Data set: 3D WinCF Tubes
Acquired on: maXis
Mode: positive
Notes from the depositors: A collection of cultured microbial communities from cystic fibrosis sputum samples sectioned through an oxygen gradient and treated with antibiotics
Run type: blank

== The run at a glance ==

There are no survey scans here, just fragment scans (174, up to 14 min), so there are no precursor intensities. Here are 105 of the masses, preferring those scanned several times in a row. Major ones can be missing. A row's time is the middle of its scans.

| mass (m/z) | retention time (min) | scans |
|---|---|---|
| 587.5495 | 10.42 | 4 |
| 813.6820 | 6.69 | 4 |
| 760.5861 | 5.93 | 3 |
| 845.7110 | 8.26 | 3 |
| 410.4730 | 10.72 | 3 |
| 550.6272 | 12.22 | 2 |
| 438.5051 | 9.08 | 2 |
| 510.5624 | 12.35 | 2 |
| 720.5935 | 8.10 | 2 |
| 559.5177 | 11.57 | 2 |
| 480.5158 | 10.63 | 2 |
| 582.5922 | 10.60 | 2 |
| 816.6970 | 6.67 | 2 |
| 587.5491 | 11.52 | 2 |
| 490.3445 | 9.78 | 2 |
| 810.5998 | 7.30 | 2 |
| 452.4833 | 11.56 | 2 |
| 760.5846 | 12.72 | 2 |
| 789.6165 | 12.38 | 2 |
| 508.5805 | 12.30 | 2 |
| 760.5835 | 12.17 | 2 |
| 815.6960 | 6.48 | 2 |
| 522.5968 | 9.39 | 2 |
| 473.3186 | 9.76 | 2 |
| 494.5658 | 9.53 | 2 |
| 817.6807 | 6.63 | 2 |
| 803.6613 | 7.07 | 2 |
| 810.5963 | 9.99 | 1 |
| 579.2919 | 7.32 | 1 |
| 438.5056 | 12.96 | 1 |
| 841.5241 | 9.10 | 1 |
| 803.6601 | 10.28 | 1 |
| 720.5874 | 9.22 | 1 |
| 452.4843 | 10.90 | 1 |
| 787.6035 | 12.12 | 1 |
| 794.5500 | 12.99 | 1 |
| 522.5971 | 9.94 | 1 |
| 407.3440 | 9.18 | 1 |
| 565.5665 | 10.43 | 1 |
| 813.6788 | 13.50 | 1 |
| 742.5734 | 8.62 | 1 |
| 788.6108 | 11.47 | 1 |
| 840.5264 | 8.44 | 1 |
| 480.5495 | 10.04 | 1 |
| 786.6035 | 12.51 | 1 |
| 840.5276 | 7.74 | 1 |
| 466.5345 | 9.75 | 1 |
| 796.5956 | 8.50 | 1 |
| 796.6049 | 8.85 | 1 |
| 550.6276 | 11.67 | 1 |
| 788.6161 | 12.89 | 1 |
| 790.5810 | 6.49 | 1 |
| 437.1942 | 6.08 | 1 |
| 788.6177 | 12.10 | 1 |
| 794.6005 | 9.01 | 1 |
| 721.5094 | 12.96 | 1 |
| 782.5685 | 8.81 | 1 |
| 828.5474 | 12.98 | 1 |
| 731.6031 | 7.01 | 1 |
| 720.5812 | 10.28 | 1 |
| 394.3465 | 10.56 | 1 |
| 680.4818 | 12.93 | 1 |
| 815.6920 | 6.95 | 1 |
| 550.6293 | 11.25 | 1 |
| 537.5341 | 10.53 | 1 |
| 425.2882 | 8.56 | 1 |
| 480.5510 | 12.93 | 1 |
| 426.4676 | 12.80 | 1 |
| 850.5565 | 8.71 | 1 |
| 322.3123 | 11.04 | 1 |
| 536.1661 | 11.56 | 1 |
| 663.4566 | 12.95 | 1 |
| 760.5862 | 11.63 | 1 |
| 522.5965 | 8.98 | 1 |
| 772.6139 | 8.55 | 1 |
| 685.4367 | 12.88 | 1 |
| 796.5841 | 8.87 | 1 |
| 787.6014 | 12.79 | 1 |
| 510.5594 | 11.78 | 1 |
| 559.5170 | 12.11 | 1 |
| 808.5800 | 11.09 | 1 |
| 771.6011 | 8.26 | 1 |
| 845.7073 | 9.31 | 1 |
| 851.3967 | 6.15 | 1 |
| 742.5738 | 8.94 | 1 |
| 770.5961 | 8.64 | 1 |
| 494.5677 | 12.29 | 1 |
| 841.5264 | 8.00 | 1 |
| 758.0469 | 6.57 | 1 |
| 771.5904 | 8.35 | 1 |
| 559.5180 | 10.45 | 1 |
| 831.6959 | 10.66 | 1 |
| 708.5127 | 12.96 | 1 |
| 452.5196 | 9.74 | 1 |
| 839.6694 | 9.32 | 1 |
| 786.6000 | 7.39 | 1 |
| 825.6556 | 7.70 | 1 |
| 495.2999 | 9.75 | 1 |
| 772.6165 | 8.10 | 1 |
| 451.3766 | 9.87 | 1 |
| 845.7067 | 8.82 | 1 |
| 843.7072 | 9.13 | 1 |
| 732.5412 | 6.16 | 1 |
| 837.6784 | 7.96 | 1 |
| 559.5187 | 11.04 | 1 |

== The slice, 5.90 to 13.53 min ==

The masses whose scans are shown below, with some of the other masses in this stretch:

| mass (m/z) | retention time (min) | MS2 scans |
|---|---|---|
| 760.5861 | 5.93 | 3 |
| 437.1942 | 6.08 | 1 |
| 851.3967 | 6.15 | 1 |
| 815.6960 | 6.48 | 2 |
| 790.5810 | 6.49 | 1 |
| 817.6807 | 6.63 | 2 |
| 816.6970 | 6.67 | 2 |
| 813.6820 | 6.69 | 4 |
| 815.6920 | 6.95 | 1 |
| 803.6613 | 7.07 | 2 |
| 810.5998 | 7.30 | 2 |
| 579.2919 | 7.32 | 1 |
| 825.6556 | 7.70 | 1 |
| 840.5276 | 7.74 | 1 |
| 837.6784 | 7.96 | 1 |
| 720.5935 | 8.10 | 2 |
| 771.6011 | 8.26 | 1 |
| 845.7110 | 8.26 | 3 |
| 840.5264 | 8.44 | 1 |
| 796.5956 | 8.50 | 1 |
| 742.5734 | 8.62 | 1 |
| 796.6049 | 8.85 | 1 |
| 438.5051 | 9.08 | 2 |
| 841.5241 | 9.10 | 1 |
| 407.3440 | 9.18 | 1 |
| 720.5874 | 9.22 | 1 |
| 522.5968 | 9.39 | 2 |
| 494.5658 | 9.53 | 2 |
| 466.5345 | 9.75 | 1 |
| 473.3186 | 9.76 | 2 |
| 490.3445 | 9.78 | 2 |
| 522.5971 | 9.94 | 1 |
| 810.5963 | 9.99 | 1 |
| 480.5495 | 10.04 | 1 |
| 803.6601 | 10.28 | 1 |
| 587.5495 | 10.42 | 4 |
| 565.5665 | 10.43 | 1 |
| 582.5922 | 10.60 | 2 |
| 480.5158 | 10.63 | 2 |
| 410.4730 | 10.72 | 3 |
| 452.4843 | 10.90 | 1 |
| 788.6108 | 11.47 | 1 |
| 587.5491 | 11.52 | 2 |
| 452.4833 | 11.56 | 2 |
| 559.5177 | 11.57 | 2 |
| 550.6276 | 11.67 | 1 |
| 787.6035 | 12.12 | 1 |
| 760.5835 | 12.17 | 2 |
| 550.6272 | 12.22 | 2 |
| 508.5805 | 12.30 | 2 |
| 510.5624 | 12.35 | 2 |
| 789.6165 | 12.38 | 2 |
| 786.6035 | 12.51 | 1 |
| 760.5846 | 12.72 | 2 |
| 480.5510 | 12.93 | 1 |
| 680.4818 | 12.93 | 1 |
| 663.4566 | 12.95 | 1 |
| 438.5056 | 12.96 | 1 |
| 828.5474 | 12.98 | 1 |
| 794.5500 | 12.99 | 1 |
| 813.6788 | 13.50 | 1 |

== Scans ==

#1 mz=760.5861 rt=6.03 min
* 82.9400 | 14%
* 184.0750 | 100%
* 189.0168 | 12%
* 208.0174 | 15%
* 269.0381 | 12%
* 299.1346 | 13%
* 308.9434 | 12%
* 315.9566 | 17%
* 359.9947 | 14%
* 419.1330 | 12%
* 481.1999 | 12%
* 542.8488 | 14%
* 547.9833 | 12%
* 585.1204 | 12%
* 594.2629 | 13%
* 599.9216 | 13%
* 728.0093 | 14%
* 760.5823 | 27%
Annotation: [M+H]+ of PC 34:1, C42H82NO8P. Some main peaks are unassigned, so the spectrum may be mixed.

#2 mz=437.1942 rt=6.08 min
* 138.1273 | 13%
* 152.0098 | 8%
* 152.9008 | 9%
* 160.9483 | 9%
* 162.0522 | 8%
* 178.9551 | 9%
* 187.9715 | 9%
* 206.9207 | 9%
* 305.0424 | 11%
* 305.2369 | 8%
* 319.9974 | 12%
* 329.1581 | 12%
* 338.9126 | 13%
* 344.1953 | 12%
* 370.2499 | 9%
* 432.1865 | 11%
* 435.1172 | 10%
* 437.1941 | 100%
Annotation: Best ion formula, uncertain: C24H30NaO6+. A better scan would help confirm this.

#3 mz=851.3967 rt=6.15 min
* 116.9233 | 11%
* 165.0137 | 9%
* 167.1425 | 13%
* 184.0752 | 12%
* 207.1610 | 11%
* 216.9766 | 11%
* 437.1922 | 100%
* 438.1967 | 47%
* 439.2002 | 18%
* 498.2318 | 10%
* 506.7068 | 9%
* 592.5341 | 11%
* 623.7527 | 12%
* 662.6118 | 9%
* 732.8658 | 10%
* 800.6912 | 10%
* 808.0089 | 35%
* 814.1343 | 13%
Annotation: Best ion formula, uncertain: C48H60NaO12+. A better scan would help confirm this. (p = 0.75).
Peaks:
167.1425 C11H19O+

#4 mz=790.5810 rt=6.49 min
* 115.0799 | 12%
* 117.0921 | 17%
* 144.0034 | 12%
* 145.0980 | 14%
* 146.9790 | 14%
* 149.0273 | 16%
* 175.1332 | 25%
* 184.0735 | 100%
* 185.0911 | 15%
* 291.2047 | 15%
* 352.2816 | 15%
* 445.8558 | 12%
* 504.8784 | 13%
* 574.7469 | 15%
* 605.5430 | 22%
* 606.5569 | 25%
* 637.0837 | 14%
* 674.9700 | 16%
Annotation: Best ion formula, uncertain: C46H81NO7P+. A better scan would help confirm this.

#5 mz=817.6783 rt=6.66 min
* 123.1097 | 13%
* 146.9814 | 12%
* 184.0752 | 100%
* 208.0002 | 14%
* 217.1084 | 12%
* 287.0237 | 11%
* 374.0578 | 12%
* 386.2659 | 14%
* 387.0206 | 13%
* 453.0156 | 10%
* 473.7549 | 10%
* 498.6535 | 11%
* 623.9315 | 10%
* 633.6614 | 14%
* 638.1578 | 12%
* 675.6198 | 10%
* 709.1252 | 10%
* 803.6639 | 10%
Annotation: A weak lead: PC O-38:2, C46H90NO7P, [M+NH4]+. (p = 0.64).
Peaks:
803.6639 C45H92N2O7P+ (loss of CH2)
633.6614 C42H85N2O+ (loss of C4H9O6P)
208.0002 C5H7NO6P+

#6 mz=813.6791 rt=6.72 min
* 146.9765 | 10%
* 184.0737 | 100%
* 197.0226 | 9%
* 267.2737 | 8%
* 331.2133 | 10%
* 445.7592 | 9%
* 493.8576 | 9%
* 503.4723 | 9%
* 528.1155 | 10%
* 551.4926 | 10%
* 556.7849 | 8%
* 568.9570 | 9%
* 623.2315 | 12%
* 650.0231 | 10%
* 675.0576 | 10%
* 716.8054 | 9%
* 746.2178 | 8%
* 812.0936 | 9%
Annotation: A weak lead: SM 42:2;O2, C47H93N2O6P, [M+H]+. A better scan would help confirm this. (p = 0.69)

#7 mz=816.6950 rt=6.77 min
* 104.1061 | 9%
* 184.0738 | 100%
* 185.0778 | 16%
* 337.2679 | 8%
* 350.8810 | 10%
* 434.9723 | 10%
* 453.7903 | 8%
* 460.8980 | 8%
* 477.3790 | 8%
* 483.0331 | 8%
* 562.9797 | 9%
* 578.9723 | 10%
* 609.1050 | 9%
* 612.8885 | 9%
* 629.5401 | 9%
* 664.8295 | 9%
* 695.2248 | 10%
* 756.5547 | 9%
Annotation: Best ion formula, uncertain: C46H95N3O6P+. (p = 0.57).
Peaks:
477.3790 C25H54N2O4P+
104.1061 C5H14NO+

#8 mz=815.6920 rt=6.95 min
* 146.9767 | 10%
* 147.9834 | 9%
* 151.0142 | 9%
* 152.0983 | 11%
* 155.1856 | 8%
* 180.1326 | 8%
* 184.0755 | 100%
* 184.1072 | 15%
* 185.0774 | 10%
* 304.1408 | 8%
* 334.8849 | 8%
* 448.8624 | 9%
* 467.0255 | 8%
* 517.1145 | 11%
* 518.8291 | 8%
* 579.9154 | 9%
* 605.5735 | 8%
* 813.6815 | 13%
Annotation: A weak lead: SM 42:1;O2, C47H95N2O6P, [M+H]+. A better scan would help confirm this. (p = 0.66)

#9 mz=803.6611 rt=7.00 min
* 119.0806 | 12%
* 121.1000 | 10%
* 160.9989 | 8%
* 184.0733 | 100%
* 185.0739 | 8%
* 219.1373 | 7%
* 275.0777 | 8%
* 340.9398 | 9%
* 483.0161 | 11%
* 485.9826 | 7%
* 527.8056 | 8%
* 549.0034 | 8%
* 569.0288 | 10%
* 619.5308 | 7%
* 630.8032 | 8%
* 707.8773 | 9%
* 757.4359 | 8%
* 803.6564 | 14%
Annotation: A weak lead: SM 40:0;O4, C45H93N2O8P, [M+H-H2O]+. A better scan would help confirm this. (p = 0.69).
Peaks:
803.6564 C45H92N2O7P+ precursor
275.0777 C10H16N2O5P+
219.1373 C14H19O2+
160.9989 C5H6O4P+
121.1000 C9H13+
119.0806 C4H11N2O2+

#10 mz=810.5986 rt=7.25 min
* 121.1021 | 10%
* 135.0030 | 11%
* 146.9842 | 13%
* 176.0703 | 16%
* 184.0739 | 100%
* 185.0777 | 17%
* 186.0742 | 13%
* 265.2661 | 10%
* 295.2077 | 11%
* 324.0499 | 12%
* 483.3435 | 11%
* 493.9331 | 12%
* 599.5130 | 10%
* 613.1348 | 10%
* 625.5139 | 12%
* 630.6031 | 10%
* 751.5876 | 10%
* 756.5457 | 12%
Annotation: Probably PC 38:4, C46H84NO8P, as [M+H]+. (p = 0.81).
Peaks:
756.5457 C42H79NO8P+ (loss of C4H6)
483.3435 C24H52O7P+
186.0742 C8H12NO4+
176.0703 C10H10NO2+
146.9842 C4H4O4P+
121.1021 C9H13+

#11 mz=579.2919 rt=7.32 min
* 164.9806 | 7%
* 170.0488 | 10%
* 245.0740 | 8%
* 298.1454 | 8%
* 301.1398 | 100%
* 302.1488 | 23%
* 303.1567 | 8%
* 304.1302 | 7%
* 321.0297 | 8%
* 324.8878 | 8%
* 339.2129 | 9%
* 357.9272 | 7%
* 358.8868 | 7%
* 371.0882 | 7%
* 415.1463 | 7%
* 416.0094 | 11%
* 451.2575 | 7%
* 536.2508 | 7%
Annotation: Best ion formula, uncertain: C32H44NaO8+. A better scan would help confirm this. (p = 0.89)

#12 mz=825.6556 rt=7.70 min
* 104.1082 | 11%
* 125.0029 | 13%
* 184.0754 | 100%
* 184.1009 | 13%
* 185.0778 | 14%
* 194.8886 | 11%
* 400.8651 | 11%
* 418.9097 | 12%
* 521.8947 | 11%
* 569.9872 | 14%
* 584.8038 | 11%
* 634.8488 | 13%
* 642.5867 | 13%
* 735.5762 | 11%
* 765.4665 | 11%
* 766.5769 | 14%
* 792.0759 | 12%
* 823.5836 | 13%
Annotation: Best ion formula, uncertain: C47H90N2O7P+. A better scan would help confirm this.

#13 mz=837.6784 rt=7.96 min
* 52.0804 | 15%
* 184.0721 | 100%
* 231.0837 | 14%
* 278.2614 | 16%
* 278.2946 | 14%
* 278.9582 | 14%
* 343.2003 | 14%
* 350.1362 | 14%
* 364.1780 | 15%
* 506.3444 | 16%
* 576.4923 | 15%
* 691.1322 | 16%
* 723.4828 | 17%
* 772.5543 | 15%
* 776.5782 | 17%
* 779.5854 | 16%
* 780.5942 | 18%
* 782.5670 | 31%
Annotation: Best ion formula, uncertain: C47H95N2NaO6P+. This ion alone may not settle the call.

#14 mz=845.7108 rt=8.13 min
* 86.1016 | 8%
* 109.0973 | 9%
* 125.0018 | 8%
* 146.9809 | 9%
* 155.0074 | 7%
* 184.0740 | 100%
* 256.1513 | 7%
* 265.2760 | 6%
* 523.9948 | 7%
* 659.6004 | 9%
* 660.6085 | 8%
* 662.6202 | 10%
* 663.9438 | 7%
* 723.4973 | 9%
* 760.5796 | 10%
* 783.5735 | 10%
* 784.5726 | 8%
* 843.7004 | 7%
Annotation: Probably PC O-40:2, C48H94NO7P, as [M+NH4]+. (p = 0.74).
Peaks:
256.1513 C13H22NO4+
155.0074 C5H3N2O4+

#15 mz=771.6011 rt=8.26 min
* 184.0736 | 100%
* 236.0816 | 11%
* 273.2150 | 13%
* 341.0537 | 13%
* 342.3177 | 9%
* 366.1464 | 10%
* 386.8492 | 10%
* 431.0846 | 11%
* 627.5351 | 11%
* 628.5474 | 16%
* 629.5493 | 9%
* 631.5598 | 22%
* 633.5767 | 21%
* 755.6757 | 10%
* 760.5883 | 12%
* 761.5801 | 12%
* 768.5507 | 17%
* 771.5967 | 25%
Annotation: Best ion formula, uncertain: C43H84N2O7P+. (p = 0.57).
Peaks:
771.5967 C43H84N2O7P+ precursor
273.2150 C14H29N2O3+

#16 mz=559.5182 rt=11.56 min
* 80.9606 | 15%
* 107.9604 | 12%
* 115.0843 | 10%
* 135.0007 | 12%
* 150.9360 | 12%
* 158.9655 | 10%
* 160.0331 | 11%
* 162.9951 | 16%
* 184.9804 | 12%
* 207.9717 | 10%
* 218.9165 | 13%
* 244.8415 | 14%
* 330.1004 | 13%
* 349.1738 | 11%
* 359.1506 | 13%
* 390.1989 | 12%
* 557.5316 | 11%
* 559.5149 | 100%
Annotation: Best ion formula, uncertain: C34H68N2NaO2+. This ion alone may not settle the call. Some main peaks are unassigned, so the spectrum may be mixed.

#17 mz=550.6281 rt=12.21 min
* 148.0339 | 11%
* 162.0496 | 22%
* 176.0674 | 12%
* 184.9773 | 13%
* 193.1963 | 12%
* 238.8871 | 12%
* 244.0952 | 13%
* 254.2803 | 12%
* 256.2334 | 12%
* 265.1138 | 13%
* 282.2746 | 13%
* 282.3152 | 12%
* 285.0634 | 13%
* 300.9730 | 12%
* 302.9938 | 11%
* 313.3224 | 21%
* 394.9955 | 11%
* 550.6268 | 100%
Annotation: Best ion formula, uncertain: C38H80N+. Some main peaks are unassigned, so the spectrum may be mixed.

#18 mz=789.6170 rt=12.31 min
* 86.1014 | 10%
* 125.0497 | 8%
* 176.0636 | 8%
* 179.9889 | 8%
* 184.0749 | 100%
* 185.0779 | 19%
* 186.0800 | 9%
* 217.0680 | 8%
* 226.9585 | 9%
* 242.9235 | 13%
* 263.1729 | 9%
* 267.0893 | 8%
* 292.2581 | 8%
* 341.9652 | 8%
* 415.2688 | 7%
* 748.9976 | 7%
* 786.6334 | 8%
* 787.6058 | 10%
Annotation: Probably PC 36:1, C44H86NO8P, as [M+H]+. What was isolated is the M+1 isotope of that ion. (p = 0.74)

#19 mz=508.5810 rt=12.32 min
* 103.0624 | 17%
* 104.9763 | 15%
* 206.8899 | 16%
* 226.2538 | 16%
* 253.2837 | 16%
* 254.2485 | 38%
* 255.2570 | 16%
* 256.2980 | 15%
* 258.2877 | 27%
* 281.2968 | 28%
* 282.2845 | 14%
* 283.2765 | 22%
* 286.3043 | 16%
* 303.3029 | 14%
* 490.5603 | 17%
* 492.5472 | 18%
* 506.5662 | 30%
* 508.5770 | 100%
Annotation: Best ion formula, uncertain: C35H74N+. A better scan would help confirm this. Some main peaks are unassigned, so the spectrum may be mixed.

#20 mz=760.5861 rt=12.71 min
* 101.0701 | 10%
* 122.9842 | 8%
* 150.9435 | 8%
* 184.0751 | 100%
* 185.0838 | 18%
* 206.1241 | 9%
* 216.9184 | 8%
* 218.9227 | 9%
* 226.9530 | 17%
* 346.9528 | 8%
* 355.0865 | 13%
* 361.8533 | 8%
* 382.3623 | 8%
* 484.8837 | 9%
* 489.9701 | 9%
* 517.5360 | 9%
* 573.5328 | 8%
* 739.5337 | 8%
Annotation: Probably PC 34:1, C42H82NO8P, as [M+H]+. (p = 0.74).
Peaks:
573.5328 C35H74O3P+ (loss of C7H9NO5)
517.5360 C36H69O+
150.9435 C2O6P+
122.9842 C2H4O4P+

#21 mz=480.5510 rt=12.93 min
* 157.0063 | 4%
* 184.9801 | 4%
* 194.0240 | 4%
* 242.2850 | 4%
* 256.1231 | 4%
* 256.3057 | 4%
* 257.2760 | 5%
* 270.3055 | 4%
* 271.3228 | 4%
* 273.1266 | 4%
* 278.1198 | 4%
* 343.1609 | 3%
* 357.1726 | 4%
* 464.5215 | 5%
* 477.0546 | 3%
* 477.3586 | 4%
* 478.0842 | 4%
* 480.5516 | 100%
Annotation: Best ion formula, uncertain: C33H70N+.

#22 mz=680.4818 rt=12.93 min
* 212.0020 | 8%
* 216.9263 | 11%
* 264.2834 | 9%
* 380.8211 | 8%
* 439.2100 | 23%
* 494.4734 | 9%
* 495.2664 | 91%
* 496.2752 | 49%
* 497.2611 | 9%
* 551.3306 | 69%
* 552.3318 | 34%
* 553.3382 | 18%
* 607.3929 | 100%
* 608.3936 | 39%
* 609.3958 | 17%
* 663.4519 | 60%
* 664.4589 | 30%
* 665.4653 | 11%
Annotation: [M+NH4]+ of C42H63O4P, probably Tris(2,4-di-tert-butylphenyl)phosphate, CC(C)(C)c1ccc(OP(=O)(Oc2ccc(C(C)(C)C)cc2C(C)(C)C)Oc2ccc(C(C)(C)C)cc2C(C)(C)C)c(C(C)(C)C)c1. (p = 0.79). Likely class: Organic phosphoric acids and derivatives.
Peaks:
663.4519 C42H64O4P+ (loss of NH3)
607.3929 C38H56O4P+ (loss of C4H11N)
553.3382 C34H50O4P+ (loss of C8H17N)
551.3306 C34H48O4P+ (loss of C8H19N)
495.2664 C30H40O4P+ (loss of C12H27N)
494.4734 C35H60N+ (loss of C7H7O4P)
Ranked candidates for C42H63O4P [M+NH4]+:
Tris(2,4-di-tert-butylphenyl)phosphate, CC(C)(C)c1ccc(OP(=O)(Oc2ccc(C(C)(C)C)cc2C(C)(C)C)Oc2ccc(C(C)(C)C)cc2C(C)(C)C)c(C(C)(C)C)c1 (0.79)
other (0.21)

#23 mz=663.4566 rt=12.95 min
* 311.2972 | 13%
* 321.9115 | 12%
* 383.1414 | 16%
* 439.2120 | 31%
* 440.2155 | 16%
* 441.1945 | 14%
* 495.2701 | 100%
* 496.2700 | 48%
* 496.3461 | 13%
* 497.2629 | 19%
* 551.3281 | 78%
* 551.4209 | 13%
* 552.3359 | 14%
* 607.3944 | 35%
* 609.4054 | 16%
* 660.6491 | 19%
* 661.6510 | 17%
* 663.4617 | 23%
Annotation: Elutes with scan 22, and together they fit one molecule, C42H63O4P, as [M+NH4]+ there and [M+H]+ here. The ion is then C42H64O4P+.

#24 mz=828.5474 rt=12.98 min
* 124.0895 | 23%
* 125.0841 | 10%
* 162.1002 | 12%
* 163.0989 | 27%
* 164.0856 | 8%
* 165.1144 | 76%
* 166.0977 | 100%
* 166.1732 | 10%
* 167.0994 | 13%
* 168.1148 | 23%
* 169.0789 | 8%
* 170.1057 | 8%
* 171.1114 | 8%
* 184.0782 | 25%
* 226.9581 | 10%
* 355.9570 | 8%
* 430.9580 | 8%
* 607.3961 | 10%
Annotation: A weak lead: PC 38:6, C46H80NO8P, [M+Na]+. This ion alone may not settle the call. (p = 0.51)

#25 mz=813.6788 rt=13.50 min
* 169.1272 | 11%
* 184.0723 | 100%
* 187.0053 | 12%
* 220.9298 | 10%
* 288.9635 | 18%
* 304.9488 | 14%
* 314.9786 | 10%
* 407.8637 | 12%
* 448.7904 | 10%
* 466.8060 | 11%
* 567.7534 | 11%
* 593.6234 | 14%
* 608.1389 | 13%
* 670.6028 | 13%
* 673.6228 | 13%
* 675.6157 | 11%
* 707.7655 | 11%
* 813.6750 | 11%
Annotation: Best ion formula, uncertain: C47H94N2O6P+. A better scan would help confirm this.

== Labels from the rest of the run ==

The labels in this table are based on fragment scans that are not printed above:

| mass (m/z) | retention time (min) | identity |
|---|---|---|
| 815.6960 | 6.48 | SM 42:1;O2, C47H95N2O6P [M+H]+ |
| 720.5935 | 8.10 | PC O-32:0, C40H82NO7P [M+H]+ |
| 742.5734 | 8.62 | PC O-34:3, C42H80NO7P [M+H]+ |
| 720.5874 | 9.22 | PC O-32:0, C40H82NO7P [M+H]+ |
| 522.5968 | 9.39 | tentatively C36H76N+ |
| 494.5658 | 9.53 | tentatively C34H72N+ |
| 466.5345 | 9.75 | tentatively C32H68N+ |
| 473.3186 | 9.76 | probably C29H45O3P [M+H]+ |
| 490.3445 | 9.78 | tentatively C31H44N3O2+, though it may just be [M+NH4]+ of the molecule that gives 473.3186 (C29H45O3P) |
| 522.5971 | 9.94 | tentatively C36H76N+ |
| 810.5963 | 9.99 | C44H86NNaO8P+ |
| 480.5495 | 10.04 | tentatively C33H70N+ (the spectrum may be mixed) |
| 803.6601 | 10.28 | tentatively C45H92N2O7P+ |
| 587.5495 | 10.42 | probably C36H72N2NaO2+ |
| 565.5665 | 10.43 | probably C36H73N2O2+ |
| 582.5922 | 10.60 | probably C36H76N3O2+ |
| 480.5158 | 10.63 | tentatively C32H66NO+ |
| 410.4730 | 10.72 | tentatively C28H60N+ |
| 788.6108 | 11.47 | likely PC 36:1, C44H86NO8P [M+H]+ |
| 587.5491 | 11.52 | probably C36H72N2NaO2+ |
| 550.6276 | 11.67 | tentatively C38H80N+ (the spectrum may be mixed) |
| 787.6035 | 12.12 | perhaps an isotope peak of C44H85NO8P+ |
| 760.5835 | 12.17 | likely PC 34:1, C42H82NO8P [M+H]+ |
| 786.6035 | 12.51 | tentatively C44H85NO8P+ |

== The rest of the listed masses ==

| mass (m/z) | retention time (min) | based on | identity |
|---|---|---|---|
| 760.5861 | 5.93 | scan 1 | likely PC 34:1, C42H82NO8P [M+H]+ (the spectrum may be mixed) |
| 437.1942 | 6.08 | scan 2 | tentatively C24H30NaO6+ |
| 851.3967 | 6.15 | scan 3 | tentatively C48H60NaO12+ |
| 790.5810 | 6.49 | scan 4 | tentatively C46H81NO7P+ |
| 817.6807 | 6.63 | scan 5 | tentatively PC O-38:2, C46H90NO7P [M+NH4]+ |
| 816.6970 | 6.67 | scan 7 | tentatively C46H95N3O6P+ |
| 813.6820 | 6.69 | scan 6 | tentatively SM 42:2;O2, C47H93N2O6P [M+H]+ |
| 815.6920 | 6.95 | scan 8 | tentatively SM 42:1;O2, C47H95N2O6P [M+H]+ |
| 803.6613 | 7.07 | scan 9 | tentatively SM 40:0;O4, C45H93N2O8P [M+H-H2O]+ |
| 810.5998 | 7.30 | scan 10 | likely PC 38:4, C46H84NO8P [M+H]+ |
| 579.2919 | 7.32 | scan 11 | tentatively C32H44NaO8+ |
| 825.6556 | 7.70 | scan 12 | tentatively C47H90N2O7P+ |
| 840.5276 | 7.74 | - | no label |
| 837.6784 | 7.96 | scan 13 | tentatively C47H95N2NaO6P+ |
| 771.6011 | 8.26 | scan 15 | tentatively C43H84N2O7P+ |
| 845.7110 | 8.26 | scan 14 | likely PC O-40:2, C48H94NO7P [M+NH4]+ |
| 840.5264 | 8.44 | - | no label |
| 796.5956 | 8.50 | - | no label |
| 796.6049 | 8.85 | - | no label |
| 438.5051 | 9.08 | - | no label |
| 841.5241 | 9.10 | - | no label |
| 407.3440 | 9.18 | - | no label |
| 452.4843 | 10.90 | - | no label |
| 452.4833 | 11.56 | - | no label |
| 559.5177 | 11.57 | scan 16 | tentatively C34H68N2NaO2+ (the spectrum may be mixed) |
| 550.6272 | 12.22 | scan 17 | tentatively C38H80N+ (the spectrum may be mixed) |
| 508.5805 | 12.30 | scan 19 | tentatively C35H74N+ (the spectrum may be mixed) |
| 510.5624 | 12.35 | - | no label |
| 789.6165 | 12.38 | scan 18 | perhaps an isotope peak of C44H87NO8P+ |
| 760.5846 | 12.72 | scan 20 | likely PC 34:1, C42H82NO8P [M+H]+ |
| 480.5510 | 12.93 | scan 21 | tentatively C33H70N+ |
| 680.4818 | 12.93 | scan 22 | likely Tris(2,4-di-tert-butylphenyl)phosphate, C42H63O4P [M+NH4]+, usually a lab contaminant |
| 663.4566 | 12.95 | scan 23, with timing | probably [M+H]+ of the molecule that gives 680.4818 (likely Tris(2,4-di-tert-butylphenyl)phosphate), usually a lab contaminant |
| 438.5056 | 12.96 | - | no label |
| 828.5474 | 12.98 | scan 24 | tentatively PC 38:6, C46H80NO8P [M+Na]+ |
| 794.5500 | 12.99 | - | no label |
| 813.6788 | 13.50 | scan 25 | tentatively C47H94N2O6P+ |

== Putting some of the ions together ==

- At 12.93 min, 2 masses probably come from one molecule, likely Tris(2,4-di-tert-butylphenyl)phosphate (C42H63O4P), usually a lab contaminant: 680.4818 [M+NH4]+ and 663.4566 [M+H]+.